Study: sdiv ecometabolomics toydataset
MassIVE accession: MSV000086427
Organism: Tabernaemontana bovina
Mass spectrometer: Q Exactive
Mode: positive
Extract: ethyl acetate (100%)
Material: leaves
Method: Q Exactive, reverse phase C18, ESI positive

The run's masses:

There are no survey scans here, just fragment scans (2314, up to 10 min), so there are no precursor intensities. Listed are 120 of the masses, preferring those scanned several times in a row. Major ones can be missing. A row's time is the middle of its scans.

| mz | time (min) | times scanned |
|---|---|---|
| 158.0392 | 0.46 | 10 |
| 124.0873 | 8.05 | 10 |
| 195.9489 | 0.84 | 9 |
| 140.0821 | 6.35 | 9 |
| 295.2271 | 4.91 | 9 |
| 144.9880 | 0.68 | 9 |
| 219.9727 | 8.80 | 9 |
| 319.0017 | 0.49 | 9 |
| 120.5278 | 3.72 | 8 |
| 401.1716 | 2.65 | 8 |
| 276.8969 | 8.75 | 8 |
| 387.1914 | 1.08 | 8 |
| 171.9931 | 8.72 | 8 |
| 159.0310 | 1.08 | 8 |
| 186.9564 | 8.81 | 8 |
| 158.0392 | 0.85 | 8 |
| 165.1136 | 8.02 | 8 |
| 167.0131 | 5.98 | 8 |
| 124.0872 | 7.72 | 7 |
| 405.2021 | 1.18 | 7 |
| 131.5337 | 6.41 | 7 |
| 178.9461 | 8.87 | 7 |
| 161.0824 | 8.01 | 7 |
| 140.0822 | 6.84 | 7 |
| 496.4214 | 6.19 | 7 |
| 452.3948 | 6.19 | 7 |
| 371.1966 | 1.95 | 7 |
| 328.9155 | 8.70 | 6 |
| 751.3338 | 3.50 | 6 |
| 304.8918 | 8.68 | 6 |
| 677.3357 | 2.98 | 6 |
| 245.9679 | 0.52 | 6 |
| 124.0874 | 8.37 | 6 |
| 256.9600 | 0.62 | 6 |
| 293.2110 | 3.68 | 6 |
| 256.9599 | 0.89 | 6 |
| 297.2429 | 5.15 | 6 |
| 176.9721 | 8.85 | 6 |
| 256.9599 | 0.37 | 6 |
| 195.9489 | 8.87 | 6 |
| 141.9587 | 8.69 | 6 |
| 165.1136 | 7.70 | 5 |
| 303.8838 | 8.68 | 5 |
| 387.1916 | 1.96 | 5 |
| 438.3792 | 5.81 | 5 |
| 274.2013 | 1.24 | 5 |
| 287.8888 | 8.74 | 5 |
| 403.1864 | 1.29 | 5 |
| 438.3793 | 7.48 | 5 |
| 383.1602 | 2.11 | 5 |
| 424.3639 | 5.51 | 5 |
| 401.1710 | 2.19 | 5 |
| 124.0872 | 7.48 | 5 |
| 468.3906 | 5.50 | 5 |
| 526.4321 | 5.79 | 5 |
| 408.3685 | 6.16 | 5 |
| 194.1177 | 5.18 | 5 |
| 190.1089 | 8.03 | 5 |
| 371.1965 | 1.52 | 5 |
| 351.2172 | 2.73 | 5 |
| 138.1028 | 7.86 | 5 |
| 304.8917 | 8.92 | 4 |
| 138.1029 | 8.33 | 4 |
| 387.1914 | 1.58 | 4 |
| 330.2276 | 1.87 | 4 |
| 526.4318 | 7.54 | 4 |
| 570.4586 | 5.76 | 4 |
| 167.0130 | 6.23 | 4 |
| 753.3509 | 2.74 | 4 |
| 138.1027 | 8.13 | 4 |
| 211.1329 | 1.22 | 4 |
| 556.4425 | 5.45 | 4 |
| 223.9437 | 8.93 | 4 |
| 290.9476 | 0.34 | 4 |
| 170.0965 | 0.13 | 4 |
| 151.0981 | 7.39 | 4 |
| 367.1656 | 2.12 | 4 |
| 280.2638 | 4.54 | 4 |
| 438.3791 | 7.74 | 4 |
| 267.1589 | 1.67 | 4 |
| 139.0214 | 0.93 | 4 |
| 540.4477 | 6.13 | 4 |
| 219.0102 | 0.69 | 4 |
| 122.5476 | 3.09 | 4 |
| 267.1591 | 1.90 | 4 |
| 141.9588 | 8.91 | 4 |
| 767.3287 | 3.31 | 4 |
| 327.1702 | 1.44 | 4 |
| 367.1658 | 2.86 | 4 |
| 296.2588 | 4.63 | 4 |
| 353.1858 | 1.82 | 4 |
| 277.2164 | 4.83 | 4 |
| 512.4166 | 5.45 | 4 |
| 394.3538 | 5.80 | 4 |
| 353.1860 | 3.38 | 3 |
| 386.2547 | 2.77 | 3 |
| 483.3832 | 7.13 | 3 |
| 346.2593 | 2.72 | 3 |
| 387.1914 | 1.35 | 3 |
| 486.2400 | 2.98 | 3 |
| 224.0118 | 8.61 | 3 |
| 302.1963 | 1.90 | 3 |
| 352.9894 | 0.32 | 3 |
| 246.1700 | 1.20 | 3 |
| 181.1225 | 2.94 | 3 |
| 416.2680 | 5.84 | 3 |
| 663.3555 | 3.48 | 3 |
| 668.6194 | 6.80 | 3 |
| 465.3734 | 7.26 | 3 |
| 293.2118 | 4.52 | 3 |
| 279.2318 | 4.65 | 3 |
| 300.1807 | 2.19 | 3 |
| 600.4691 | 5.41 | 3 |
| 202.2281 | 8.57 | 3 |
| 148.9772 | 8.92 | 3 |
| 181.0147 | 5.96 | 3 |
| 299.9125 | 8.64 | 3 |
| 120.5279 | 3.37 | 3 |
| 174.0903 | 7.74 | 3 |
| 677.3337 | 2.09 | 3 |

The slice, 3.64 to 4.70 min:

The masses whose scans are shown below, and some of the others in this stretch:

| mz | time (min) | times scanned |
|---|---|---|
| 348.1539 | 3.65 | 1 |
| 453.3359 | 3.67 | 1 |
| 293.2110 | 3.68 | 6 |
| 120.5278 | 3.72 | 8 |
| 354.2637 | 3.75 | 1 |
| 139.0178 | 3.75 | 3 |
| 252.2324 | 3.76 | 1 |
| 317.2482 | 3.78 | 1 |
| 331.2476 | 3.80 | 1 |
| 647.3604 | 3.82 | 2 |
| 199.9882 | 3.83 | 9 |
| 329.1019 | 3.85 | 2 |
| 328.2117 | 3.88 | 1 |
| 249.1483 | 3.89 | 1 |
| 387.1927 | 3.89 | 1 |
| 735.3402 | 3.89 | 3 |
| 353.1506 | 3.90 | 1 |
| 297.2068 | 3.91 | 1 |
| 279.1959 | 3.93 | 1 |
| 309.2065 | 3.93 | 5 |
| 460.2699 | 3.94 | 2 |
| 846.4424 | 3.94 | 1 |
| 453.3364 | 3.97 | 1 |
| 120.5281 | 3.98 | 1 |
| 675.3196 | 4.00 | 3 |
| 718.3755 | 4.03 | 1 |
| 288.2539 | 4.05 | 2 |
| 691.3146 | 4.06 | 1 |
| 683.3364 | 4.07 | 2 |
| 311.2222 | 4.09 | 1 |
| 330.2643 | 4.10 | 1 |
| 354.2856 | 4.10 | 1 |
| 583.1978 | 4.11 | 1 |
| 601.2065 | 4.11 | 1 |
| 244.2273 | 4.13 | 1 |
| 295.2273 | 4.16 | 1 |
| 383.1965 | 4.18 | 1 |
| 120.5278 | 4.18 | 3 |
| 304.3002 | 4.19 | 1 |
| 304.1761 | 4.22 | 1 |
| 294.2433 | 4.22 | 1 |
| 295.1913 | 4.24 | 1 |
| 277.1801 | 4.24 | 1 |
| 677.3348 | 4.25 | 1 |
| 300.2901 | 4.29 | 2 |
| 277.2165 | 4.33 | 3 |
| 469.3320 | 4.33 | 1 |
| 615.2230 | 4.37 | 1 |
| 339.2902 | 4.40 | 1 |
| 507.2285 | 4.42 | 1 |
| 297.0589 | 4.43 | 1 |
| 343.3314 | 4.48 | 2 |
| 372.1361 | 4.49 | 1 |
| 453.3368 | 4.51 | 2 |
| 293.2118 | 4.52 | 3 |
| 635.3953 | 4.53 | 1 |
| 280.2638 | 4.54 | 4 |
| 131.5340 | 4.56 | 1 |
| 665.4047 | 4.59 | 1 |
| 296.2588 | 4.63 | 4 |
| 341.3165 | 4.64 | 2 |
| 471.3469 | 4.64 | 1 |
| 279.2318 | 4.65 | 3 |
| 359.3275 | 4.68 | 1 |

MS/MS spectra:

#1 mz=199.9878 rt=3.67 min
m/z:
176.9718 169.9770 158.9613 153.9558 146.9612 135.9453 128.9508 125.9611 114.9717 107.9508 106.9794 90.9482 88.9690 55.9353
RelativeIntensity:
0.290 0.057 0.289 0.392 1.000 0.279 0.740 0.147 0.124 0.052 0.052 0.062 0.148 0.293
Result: Reads as inorganic or metal-containing ion.

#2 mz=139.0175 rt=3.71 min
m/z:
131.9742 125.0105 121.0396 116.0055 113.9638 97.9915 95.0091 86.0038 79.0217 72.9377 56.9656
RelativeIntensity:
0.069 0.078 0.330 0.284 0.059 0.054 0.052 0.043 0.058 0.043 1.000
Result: Probably not a sample metabolite as such: calcium adduct ion, CaC4H7N2O+.

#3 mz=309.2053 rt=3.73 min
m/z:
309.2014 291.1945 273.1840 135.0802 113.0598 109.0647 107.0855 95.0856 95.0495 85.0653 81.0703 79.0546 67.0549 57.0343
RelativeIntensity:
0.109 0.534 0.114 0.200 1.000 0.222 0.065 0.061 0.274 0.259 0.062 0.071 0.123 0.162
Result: The ion is C18H29O4+.
Peak formulas, by exact mass: 135.0802 = C9H11O+; 113.0598 = C6H9O2+; 109.0647 = C7H9O+; 107.0855 = C8H11+; 95.0856 = C7H11+; 95.0495 = C6H7O+; 85.0653 = C5H9O+; 81.0703 = C6H9+; 79.0546 = C6H7+; 67.0549 = C5H7+; 57.0343 = C3H5O+
Candidates for C18H28O4 [M+H]+, with the chance of each: 9-L1-PhytoP (LMFA02030005), CCC1=C(C=CC(O)CCCCCCCC(=O)O)CCC1=O: 11%; something else: 89%

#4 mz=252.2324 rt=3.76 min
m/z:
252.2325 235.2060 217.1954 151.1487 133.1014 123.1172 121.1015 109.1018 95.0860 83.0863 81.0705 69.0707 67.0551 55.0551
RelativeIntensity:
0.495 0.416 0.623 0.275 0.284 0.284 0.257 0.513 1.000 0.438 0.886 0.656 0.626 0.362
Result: Tentatively the lipid FA 16:2 amide (C16H29NO, [M+H]+).
Peak formulas, by exact mass: 252.2325 = C16H30NO+ precursor; 235.2060 = C16H27O+ (loss of NH3); 217.1954 = C16H25+ (loss of H2O + NH3); 151.1487 = C11H19+; 133.1014 = C10H13+; 123.1172 = C9H15+; 121.1015 = C9H13+; 109.1018 = C8H13+; 95.0860 = C7H11+; 83.0863 = C6H11+; 81.0705 = C6H9+; 69.0707 = C5H9+; 67.0551 = C5H7+; 55.0551 = C4H7+

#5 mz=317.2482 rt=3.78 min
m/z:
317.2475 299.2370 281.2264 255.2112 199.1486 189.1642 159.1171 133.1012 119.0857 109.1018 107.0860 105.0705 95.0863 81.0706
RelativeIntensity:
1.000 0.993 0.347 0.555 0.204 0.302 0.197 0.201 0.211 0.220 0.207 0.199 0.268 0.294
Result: C21H33O2+; most likely C21H32O2 as [M+H]+. No structure assigned. Likely class: Steroids and steroid derivatives.
Peak formulas, by exact mass: 317.2475 = C21H33O2+ precursor; 299.2370 = C21H31O+ (loss of H2O); 281.2264 = C21H29+ (loss of 2 H2O); 255.2112 = C19H27+ (loss of C2H6O2); 199.1486 = C15H19+; 189.1642 = C14H21+; 159.1171 = C12H15+; 133.1012 = C10H13+; 119.0857 = C9H11+; 109.1018 = C8H13+; 107.0860 = C8H11+; 105.0705 = C8H9+; 95.0863 = C7H11+; 81.0706 = C6H9+
Candidates for C21H32O2 [M+H]+, with the chance of each: 5beta-pregnan-3,20-dione, CC(=O)C1CCC2C3CCC4CC(=O)CCC4(C)C3CCC12C: 21%; CC1OCC23CCC4C(CC=C5CC(O)CCC54C)C2CCC13: 4%; CC(=O)C1CCC2C3CC=C4CC(O)CC(C)C4C3CCC12C: 3%; CC(=O)C1CCC2(C)C(CCC3C4CCC(=O)C4(C)CCC32)C1: 3%; something else: 69%

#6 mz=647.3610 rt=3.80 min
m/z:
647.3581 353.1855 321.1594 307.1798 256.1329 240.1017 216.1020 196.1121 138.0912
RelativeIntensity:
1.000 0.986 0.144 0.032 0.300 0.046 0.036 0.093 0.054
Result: C40H47N4O4+; most likely C40H46N4O4 as [M+H]+. No structure assigned.
Peak formulas, by exact mass: 647.3581 = C40H47N4O4+ precursor; 353.1855 = C21H25N2O3+; 321.1594 = C20H21N2O2+; 240.1017 = C15H14NO2+; 196.1121 = C14H14N+; 138.0912 = C8H12NO+
Candidates for C40H46N4O4 [M+H]+, with the chance of each: CCC12CC34CC(C(=O)OC)=C5Nc6ccccc6C5(CCN3C1C1CC3(CC)C5OC5CN5CCC6(c7ccccc7NC16O2)C53)C4 (in silico): 13%; Criophylline, CCC12CC(C(=O)OC)C3=Nc4ccccc4C34CCN(C(c3ccc5c(c3)C3CCN6CC7OC7C7(CC)CCC3(N5)C67)C3OC31)C42: 3%; something else: 84%

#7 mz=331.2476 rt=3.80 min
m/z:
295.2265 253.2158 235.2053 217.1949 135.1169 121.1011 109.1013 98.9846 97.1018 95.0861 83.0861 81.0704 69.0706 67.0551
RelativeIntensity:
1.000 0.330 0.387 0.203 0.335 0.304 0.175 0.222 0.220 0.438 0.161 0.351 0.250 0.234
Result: C18H35O5+; most likely C18H34O5 as [M+H]+. No structure assigned.
Peak formulas, by exact mass: 295.2265 = C18H31O3+ (loss of 2 H2O); 253.2158 = C16H29O2+ (loss of C2H6O3); 235.2053 = C16H27O+; 217.1949 = C16H25+; 135.1169 = C10H15+; 121.1011 = C9H13+; 109.1013 = C8H13+; 97.1018 = C7H13+; 95.0861 = C7H11+; 83.0861 = C6H11+; 81.0704 = C6H9+; 69.0706 = C5H9+; 67.0551 = C5H7+

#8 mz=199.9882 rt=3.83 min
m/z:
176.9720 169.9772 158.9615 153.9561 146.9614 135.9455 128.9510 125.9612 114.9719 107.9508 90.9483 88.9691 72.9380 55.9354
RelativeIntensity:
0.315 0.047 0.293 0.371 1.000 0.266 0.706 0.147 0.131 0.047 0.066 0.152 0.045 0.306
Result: Reads as inorganic or metal-containing ion.

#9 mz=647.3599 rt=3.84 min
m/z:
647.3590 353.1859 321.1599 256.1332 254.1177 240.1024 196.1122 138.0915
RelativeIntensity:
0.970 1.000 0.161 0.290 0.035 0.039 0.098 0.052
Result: C40H47N4O4+; most likely C40H46N4O4 as [M+H]+. No structure assigned.
Peak formulas, by exact mass: 647.3590 = C40H47N4O4+ precursor; 353.1859 = C21H25N2O3+; 321.1599 = C20H21N2O2+; 256.1332 = C16H18NO2+; 196.1122 = C14H14N+; 138.0915 = C8H12NO+
Candidates for C40H46N4O4 [M+H]+, with the chance of each: CCC12CC34CC(C(=O)OC)=C5Nc6ccccc6C5(CCN3C1C1CC3(CC)C5OC5CN5CCC6(c7ccccc7NC16O2)C53)C4 (in silico): 13%; Criophylline, CCC12CC(C(=O)OC)C3=Nc4ccccc4C34CCN(C(c3ccc5c(c3)C3CCN6CC7OC7C7(CC)CCC3(N5)C67)C3OC31)C42: 3%; something else: 84%

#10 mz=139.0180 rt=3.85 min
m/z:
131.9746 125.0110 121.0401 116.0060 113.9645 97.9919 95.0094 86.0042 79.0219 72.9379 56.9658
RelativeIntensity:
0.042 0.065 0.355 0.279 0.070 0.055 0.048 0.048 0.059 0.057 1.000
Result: Probably not a sample metabolite as such: calcium adduct ion, CaC4H7N2O+.

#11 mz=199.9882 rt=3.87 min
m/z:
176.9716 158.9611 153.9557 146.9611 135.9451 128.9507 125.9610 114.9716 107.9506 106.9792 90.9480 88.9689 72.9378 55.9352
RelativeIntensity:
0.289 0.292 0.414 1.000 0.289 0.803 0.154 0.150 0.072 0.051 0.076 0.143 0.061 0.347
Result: Reads as inorganic or metal-containing ion.

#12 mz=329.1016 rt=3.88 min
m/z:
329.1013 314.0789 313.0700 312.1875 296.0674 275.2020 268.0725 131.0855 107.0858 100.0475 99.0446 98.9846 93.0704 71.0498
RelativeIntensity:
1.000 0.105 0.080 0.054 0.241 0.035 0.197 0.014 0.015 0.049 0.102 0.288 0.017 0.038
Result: C18H17O6+; most likely C18H16O6 as [M+H]+. No structure assigned.
Peak formulas, by exact mass: 329.1013 = C18H17O6+ precursor; 314.0789 = C17H14O6+•; 313.0700 = C17H13O6+ (loss of CH4); 296.0674 = C17H12O5+•; 268.0725 = C16H12O4+•; 131.0855 = C10H11+; 107.0858 = C8H11+; 99.0446 = C5H7O2+; 93.0704 = C7H9+; 71.0498 = C4H7O+
Candidates for C18H16O6 [M+H]+, with the chance of each: Alnustin, COc1cc2oc(-c3ccccc3)c(OC)c(=O)c2c(O)c1OC: 7%; 2-(4-hydroxyphenyl)-3,5,6-trimethoxychromen-4-one, COc1ccc2oc(-c3ccc(O)cc3)c(OC)c(=O)c2c1OC: 4%; something else: 89%

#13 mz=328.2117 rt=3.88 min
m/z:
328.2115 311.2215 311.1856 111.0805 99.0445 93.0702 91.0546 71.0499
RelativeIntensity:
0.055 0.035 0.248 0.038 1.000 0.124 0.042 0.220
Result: C17H30NO5+; most likely C17H26O5 as [M+NH4]+. No structure assigned. Likely class: Carboxylic acids and derivatives.
Peak formulas, by exact mass: 328.2115 = C17H30NO5+ precursor; 311.1856 = C17H27O5+ (loss of NH3); 99.0445 = C5H7O2+; 93.0702 = C7H9+; 91.0546 = C7H7+; 71.0499 = C4H7O+

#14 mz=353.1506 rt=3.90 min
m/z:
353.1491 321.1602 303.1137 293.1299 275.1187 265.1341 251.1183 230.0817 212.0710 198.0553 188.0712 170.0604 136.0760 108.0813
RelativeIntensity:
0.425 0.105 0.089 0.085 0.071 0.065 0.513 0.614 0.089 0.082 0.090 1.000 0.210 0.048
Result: C20H21N2O4+; most likely C20H20N2O4 as [M+H]+. No structure assigned.
Peak formulas, by exact mass: 353.1491 = C20H21N2O4+ precursor; 303.1137 = C19H15N2O2+; 293.1299 = C18H17N2O2+ (loss of C2H4O2); 275.1187 = C18H15N2O+ (loss of C2H6O3); 265.1341 = C17H17N2O+ (loss of C3H4O3); 251.1183 = C16H15N2O+; 230.0817 = C13H12NO3+; 212.0710 = C13H10NO2+; 198.0553 = C12H8NO2+; 188.0712 = C11H10NO2+; 170.0604 = C11H8NO+; 136.0760 = C8H10NO+; 108.0813 = C7H10N+

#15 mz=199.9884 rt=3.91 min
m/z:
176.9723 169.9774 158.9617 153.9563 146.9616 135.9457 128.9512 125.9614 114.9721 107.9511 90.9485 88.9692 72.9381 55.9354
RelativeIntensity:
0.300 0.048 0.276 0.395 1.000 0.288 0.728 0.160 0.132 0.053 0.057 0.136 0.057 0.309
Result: Reads as inorganic or metal-containing ion.

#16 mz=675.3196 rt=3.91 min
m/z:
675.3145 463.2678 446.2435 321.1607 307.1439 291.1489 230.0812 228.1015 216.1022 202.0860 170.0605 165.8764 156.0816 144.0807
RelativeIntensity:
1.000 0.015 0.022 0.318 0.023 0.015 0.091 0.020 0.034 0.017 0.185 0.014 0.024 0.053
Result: Small ions: 156.0816 C11H10N+, 144.0807 C10H10N+. Formula: undetermined. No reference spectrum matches.

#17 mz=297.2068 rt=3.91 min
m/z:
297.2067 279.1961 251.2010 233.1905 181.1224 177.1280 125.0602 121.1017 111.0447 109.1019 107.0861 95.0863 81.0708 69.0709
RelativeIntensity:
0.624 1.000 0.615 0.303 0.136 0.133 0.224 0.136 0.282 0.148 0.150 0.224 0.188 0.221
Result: The ion is C17H29O4+.
Peak formulas, by exact mass: 297.2067 = C17H29O4+ precursor; 279.1961 = C17H27O3+ (loss of H2O); 251.2010 = C16H27O2+ (loss of CH2O2); 233.1905 = C16H25O+ (loss of CH2O2 + H2O); 181.1224 = C11H17O2+; 177.1280 = C12H17O+; 125.0602 = C7H9O2+; 121.1017 = C9H13+; 111.0447 = C6H7O2+; 109.1019 = C8H13+; 107.0861 = C8H11+; 95.0863 = C7H11+; 81.0708 = C6H9+; 69.0709 = C5H9+

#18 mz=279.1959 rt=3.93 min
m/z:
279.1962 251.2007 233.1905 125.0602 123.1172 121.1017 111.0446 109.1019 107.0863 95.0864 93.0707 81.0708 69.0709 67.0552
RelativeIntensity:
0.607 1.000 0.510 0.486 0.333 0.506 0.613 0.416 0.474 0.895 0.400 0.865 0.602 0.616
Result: The ion is C17H27O3+.
Peak formulas, by exact mass: 279.1962 = C17H27O3+ precursor; 251.2007 = C16H27O2+ (loss of CO); 233.1905 = C16H25O+ (loss of CH2O2); 125.0602 = C7H9O2+; 123.1172 = C9H15+; 121.1017 = C9H13+; 111.0446 = C6H7O2+; 109.1019 = C8H13+; 107.0863 = C8H11+; 95.0864 = C7H11+; 93.0707 = C7H9+; 81.0708 = C6H9+; 69.0709 = C5H9+; 67.0552 = C5H7+

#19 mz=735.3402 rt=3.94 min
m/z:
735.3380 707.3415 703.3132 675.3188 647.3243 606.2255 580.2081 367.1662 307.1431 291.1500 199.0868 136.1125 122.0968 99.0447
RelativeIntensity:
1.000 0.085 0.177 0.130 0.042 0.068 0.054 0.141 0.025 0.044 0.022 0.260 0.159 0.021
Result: Ion formula probably C42H47N4O8+.
Peak formulas, by exact mass: 735.3380 = C42H47N4O8+ precursor; 703.3132 = C41H43N4O7+ (loss of CH4O); 675.3188 = C40H43N4O6+ (loss of C2H4O2); 647.3243 = C39H43N4O5+ (loss of C3H4O3); 606.2255 = C35H32N3O7+; 580.2081 = C33H30N3O7+; 367.1662 = C21H23N2O4+; 291.1500 = C19H19N2O+; 199.0868 = C12H11N2O+; 136.1125 = C9H14N+; 122.0968 = C8H12N+; 99.0447 = C5H7O2+

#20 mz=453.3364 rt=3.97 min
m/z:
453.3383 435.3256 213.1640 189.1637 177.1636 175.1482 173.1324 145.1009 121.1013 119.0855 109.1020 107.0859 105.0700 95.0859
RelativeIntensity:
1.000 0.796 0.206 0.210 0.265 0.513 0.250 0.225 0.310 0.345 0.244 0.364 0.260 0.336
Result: The ion is C30H45O3+. Likely class: Prenol lipids.
Peak formulas, by exact mass: 453.3383 = C30H45O3+ precursor; 435.3256 = C30H43O2+ (loss of H2O); 213.1640 = C16H21+; 189.1637 = C14H21+; 177.1636 = C13H21+; 175.1482 = C13H19+; 173.1324 = C13H17+; 145.1009 = C11H13+; 121.1013 = C9H13+; 119.0855 = C9H11+; 109.1020 = C8H13+; 107.0859 = C8H11+; 105.0700 = C8H9+; 95.0859 = C7H11+

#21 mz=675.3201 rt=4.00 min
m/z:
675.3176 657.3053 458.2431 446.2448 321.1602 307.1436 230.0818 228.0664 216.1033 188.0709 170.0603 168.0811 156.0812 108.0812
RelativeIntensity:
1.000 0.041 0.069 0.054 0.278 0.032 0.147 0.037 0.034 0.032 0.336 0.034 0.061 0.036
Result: C40H43N4O6+; most likely C40H42N4O6 as [M+H]+. No structure assigned.
Peak formulas, by exact mass: 675.3176 = C40H43N4O6+ precursor; 446.2448 = C27H32N3O3+; 321.1602 = C20H21N2O2+; 307.1436 = C19H19N2O2+; 230.0818 = C13H12NO3+; 228.0664 = C13H10NO3+; 216.1033 = C13H14NO2+; 188.0709 = C11H10NO2+; 170.0603 = C11H8NO+; 168.0811 = C12H10N+; 156.0812 = C11H10N+; 108.0812 = C7H10N+

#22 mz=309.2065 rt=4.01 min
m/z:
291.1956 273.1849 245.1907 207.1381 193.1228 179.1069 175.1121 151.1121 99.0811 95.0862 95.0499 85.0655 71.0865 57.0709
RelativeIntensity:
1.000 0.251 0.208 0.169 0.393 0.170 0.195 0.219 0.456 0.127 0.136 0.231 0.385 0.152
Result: The ion is C18H29O4+.
Peak formulas, by exact mass: 291.1956 = C18H27O3+ (loss of H2O); 273.1849 = C18H25O2+ (loss of 2 H2O); 245.1907 = C17H25O+ (loss of CH2O2 + H2O); 207.1381 = C13H19O2+; 193.1228 = C12H17O2+; 179.1069 = C11H15O2+; 175.1121 = C12H15O+; 151.1121 = C10H15O+; 99.0811 = C6H11O+; 95.0862 = C7H11+; 95.0499 = C6H7O+; 85.0655 = C5H9O+; 71.0865 = C5H11+; 57.0709 = C4H9+

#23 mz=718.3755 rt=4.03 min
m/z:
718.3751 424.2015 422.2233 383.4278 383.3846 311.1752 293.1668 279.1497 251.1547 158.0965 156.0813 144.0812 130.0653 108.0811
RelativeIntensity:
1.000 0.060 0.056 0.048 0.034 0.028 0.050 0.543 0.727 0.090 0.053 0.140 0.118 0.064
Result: Small ions: 158.0965 C11H12N+, 156.0813 C11H10N+, 144.0812 C10H10N+, 130.0653 C9H8N+, 108.0811 C7H10N+. Commonly read as 130.0653 (indole methylene), though other structures fit. Formula: undetermined. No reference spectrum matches.

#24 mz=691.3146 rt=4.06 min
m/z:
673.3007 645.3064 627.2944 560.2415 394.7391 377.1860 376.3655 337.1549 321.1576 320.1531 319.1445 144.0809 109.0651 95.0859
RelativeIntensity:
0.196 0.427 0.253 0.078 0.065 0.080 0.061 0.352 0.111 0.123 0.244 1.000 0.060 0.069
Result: Small ions: 144.0809 C10H10N+, 95.0859 C7H11+. Formula: undetermined. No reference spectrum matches.

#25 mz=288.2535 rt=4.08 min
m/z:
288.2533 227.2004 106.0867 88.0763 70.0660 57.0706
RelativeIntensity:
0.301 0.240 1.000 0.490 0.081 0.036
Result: Neutral formula C16H33NO3 ([M+H]+); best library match Lauryl diethanolamide, SMILES CCCCCCCCCCCC(=O)N(CCO)CCO. Chain, branch and double-bond positions are not determined.
Peak formulas, by exact mass: 288.2533 = C16H34NO3+ precursor; 227.2004 = C14H27O2+ (loss of C2H7NO); 106.0867 = C4H12NO2+; 88.0763 = C4H10NO+; 70.0660 = C4H8N+; 57.0706 = C4H9+

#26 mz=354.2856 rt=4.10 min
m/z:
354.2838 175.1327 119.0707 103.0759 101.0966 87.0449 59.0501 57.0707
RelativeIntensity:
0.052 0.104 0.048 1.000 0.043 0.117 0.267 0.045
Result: C17H40NO6+; most likely C17H36O6 as [M+NH4]+. No structure assigned. Likely class: Organooxygen compounds.
Peak formulas, by exact mass: 354.2838 = C17H40NO6+ precursor; 175.1327 = C9H19O3+; 119.0707 = C5H11O3+; 103.0759 = C5H11O2+; 101.0966 = C6H13O+; 87.0449 = C4H7O2+; 59.0501 = C3H7O+; 57.0707 = C4H9+
Candidates for C17H36O6 [M+NH4]+, with the chance of each: CCCCOCCOCCOCOCCOCCOCCCC: 42%; something else: 58%

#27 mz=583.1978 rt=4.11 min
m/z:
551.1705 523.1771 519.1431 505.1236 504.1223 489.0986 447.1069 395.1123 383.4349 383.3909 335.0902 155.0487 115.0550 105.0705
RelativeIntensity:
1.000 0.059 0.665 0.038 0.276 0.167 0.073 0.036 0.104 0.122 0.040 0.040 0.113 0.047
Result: Ion formula probably C34H31O9+.
Peak formulas, by exact mass: 551.1705 = C33H27O8+ (loss of CH4O); 523.1771 = C32H27O7+ (loss of C2H4O2); 519.1431 = C32H23O7+; 504.1223 = C31H20O7+•; 447.1069 = C25H19O8+; 155.0487 = C11H7O+; 115.0550 = C9H7+; 105.0705 = C8H9+

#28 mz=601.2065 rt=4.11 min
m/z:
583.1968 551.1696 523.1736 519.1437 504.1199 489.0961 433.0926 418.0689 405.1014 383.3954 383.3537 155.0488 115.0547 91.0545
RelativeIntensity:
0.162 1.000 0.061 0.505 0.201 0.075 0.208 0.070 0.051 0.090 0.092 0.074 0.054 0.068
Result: Tentatively 4-O-De-Me-Calycopterone, COC1=C(OC)C2(OC)c3c(O)c(OC)c4c(c3OC23OC(c2ccccc2)CC=C3C1=O)C(O)CC(c1ccccc1)O4 (C34H32O10, [M+H]+).
Peak formulas, by exact mass: 583.1968 = C34H31O9+ (loss of H2O); 551.1696 = C33H27O8+; 519.1437 = C32H23O7+; 504.1199 = C31H20O7+•; 433.0926 = C24H17O8+; 155.0488 = C11H7O+; 115.0547 = C9H7+; 91.0545 = C7H7+
Candidates for C34H32O10 [M+H]+, with the chance of each: 4-O-De-Me-Calycopterone, COC1=C(OC)C2(OC)c3c(O)c(OC)c4c(c3OC23OC(c2ccccc2)CC=C3C1=O)C(O)CC(c1ccccc1)O4: 51%; something else: 49%

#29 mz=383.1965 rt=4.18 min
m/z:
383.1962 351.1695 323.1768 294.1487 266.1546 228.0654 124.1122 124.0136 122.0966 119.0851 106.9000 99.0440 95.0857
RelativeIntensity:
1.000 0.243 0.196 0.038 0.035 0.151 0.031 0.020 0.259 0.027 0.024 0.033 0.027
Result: C22H27N2O4+; most likely C22H26N2O4 as [M+H]+. No structure assigned.
Peak formulas, by exact mass: 383.1962 = C22H27N2O4+ precursor; 351.1695 = C21H23N2O3+ (loss of CH4O); 323.1768 = C20H23N2O2+ (loss of C2H4O2); 294.1487 = C19H20NO2+ (loss of C3H7NO2); 266.1546 = C18H20NO+; 228.0654 = C13H10NO3+; 124.1122 = C8H14N+; 122.0966 = C8H12N+; 119.0851 = C9H11+; 99.0440 = C5H7O2+; 95.0857 = C7H11+
Candidates for C22H26N2O4 [M+H]+, with the chance of each: CCC1CC2CN3CC(=O)c4c([nH]c5ccc(OC)cc45)C(C(=O)OC)(C2)C13: 50%; Jerantinine A, CCC12C=CCN3CCC4(C(=C(C(=O)OC)C1)Nc1cc(OC)c(O)cc14)C32: 11%; 1,2-didehydro-3-hydroxy-16-methoxy-2,3-dihydrotabersonine, CCC12C=CCN3CCC4(C(=Nc5cc(OC)ccc54)C(O)(C(=O)OC)C1)C32: 4%; something else: 35%

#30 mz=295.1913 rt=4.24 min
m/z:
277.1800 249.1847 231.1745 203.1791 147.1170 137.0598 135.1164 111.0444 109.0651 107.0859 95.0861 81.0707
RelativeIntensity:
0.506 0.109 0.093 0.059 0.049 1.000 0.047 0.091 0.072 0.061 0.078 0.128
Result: C17H27O4+; most likely C17H26O4 as [M+H]+. No structure assigned.
Peak formulas, by exact mass: 277.1800 = C17H25O3+ (loss of H2O); 249.1847 = C16H25O2+ (loss of CH2O2); 231.1745 = C16H23O+ (loss of CH2O2 + H2O); 203.1791 = C15H23+ (loss of C2H4O4); 147.1170 = C11H15+; 137.0598 = C8H9O2+; 135.1164 = C10H15+; 111.0444 = C6H7O2+; 109.0651 = C7H9O+; 107.0859 = C8H11+; 95.0861 = C7H11+; 81.0707 = C6H9+

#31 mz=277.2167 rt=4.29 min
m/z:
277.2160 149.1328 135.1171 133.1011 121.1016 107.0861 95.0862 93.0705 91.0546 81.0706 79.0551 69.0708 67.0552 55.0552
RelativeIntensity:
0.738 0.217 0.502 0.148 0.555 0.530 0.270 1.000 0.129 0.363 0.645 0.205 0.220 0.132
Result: The ion is C18H29O2+. Likely class: Fatty Acyls.
Peak formulas, by exact mass: 277.2160 = C18H29O2+ precursor; 149.1328 = C11H17+; 135.1171 = C10H15+; 133.1011 = C10H13+; 121.1016 = C9H13+; 107.0861 = C8H11+; 95.0862 = C7H11+; 93.0705 = C7H9+; 91.0546 = C7H7+; 81.0706 = C6H9+; 79.0551 = C6H7+; 69.0708 = C5H9+; 67.0552 = C5H7+; 55.0552 = C4H7+

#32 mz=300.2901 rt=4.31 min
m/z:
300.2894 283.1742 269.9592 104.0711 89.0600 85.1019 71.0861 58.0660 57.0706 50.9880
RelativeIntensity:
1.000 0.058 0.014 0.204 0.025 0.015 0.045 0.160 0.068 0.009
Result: The ion is C18H38NO2+.
Peak formulas, by exact mass: 300.2894 = C18H38NO2+ precursor; 104.0711 = C4H10NO2+; 85.1019 = C6H13+; 71.0861 = C5H11+; 58.0660 = C3H8N+; 57.0706 = C4H9+
Candidates, with the chance of each: laurcetium, CCCCCCCCCCCC[N+](C)(C)CC(=O)OCC as [M]+: 6%; carboxymethyl-dimethyl-tetradecylazanium, CCCCCCCCCCCCCC[N+](C)(C)CC(=O)O as [M+H]+: 4%; something else: 90%

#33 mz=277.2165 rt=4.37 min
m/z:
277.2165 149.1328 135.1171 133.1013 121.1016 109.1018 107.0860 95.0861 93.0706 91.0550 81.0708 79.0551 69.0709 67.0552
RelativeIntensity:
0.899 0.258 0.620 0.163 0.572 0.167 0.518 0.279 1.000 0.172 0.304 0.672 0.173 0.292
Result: The ion is C18H29O2+.
Peak formulas, by exact mass: 277.2165 = C18H29O2+ precursor; 149.1328 = C11H17+; 135.1171 = C10H15+; 133.1013 = C10H13+; 121.1016 = C9H13+; 109.1018 = C8H13+; 107.0860 = C8H11+; 95.0861 = C7H11+; 93.0706 = C7H9+; 91.0550 = C7H7+; 81.0708 = C6H9+; 79.0551 = C6H7+; 69.0709 = C5H9+; 67.0552 = C5H7+

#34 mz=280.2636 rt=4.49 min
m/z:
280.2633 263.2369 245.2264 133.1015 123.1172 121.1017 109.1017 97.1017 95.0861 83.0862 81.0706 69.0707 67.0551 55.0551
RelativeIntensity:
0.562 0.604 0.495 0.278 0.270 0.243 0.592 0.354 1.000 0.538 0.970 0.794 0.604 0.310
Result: Tentatively the lipid FA 18:2 amide (C18H33NO, [M+H]+).
Peak formulas, by exact mass: 280.2633 = C18H34NO+ precursor; 263.2369 = C18H31O+ (loss of NH3); 245.2264 = C18H29+ (loss of H2O + NH3); 133.1015 = C10H13+; 123.1172 = C9H15+; 121.1017 = C9H13+; 109.1017 = C8H13+; 97.1017 = C7H13+; 95.0861 = C7H11+; 83.0862 = C6H11+; 81.0706 = C6H9+; 69.0707 = C5H9+; 67.0551 = C5H7+; 55.0551 = C4H7+

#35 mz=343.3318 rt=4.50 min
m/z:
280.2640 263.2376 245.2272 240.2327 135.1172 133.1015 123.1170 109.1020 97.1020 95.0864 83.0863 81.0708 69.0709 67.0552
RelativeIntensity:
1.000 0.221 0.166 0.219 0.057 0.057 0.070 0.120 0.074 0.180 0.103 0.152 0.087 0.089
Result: Small ions: 135.1172 C10H15+, 133.1015 C10H13+, 123.1170 C9H15+, 109.1020 C8H13+, 97.1020 C7H13+, 95.0864 C7H11+, 83.0863 C6H11+, 81.0708 C6H9+, 69.0709 C5H9+, 67.0552 C5H7+. Ranked ion formulas (unconfirmed): C20H43N2O2+ 0.48. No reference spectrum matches.

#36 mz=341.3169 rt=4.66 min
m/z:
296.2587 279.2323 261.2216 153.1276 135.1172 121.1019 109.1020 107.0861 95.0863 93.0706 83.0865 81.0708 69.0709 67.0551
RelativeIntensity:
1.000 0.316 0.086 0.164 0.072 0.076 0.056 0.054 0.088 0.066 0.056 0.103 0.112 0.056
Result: Losses from the precursor: C2H7N to 296.2587. Ranked ion formulas (unconfirmed): C20H41N2O2+ 0.54. If right, neutral C20H40N2O2, [M+H]+. Under C20H41N2O2+: fragments: 296.2587 C18H34NO2+, 153.1276 C10H17O+, 135.1172 C10H15+, 121.1019 C9H13+, 109.1020 C8H13+, 107.0861 C8H11+, 95.0863 C7H11+, 93.0706 C7H9+, 83.0865 C6H11+, 81.0708 C6H9+, 69.0709 C5H9+, 67.0551 C5H7+. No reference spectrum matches.

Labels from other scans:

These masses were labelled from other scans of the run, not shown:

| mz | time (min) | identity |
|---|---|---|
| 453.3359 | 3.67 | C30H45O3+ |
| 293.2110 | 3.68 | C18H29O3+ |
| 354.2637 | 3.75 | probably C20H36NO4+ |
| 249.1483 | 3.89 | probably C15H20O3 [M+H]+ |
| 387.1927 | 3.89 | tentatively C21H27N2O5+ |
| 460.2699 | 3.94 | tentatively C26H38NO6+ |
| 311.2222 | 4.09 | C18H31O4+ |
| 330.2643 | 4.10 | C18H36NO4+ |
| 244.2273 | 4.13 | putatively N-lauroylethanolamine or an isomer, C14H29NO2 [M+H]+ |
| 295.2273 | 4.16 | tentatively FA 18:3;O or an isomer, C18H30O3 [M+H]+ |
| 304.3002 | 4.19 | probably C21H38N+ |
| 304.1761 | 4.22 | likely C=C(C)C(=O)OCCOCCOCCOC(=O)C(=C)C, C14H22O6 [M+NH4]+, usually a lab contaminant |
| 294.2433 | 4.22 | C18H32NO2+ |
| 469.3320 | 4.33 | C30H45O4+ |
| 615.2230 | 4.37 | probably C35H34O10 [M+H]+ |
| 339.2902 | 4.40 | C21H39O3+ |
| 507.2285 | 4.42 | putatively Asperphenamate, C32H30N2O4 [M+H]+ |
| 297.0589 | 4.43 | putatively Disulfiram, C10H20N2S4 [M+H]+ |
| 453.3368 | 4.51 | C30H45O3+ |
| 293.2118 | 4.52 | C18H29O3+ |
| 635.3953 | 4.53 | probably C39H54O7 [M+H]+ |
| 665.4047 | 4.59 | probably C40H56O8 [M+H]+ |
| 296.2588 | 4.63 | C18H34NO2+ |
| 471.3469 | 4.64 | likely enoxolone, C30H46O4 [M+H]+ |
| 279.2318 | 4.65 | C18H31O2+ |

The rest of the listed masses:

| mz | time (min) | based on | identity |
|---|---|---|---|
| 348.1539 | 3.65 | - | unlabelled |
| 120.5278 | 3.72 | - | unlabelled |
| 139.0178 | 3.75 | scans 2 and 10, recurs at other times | probably a calcium adduct ion (perhaps background, or a peak's tail) |
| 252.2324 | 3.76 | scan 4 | tentatively FA 16:2 amide, C16H29NO [M+H]+ |
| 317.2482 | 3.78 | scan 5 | probably C21H32O2 [M+H]+ |
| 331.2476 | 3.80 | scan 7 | probably C18H34O5 [M+H]+ |
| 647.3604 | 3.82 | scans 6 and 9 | probably C40H46N4O4 [M+H]+ |
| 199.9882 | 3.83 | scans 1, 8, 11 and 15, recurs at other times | probably an inorganic or metal-containing ion (perhaps background, or a peak's tail) |
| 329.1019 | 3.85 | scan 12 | probably C18H16O6 [M+H]+ |
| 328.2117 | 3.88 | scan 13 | probably C17H26O5 [M+NH4]+ |
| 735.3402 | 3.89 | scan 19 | tentatively C42H47N4O8+ |
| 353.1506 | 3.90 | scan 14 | probably C20H20N2O4 [M+H]+ |
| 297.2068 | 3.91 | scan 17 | C17H29O4+ |
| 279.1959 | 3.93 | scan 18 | C17H27O3+ |
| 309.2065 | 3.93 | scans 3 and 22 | C18H29O4+ |
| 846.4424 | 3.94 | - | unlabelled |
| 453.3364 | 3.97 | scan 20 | C30H45O3+ |
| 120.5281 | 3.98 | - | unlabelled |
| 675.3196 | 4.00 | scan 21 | probably C40H42N4O6 [M+H]+ |
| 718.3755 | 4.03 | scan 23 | unlabelled |
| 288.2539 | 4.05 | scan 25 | putatively Lauryl diethanolamide or an isomer, C16H33NO3 [M+H]+, usually a lab contaminant |
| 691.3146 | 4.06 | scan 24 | unlabelled |
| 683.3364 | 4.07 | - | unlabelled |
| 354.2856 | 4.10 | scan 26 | probably C17H36O6 [M+NH4]+ |
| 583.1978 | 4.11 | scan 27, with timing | probably [M+H-H2O]+ of the molecule that gives 601.2065 (tentatively 4-O-De-Me-Calycopterone) |
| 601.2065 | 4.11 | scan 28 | tentatively 4-O-De-Me-Calycopterone, C34H32O10 [M+H]+ |
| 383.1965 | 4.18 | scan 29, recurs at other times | probably C22H26N2O4 [M+H]+ (perhaps background, or a peak's tail) |
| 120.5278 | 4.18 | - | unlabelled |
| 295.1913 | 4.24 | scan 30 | probably C17H26O4 [M+H]+ |
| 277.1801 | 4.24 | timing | probably [M+H-H2O]+ of the molecule that gives 295.1913 (C17H26O4) |
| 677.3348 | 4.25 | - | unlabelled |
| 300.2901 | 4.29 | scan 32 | C18H38NO2+ |
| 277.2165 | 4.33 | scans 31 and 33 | C18H29O2+ |
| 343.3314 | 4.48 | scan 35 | unlabelled |
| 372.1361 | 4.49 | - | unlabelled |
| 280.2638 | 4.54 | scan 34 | tentatively FA 18:2 amide, C18H33NO [M+H]+ |
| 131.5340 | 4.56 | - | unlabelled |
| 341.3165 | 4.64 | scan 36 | unlabelled |
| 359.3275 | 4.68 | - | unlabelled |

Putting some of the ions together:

- At 4.11 min, 2 masses probably come from one molecule, tentatively 4-O-De-Me-Calycopterone (C34H32O10): 601.2065 [M+H]+ and 583.1978 [M+H-H2O]+.
- At 4.24 min, 2 masses probably come from one molecule, C17H26O4: 295.1913 [M+H]+ and 277.1801 [M+H-H2O]+.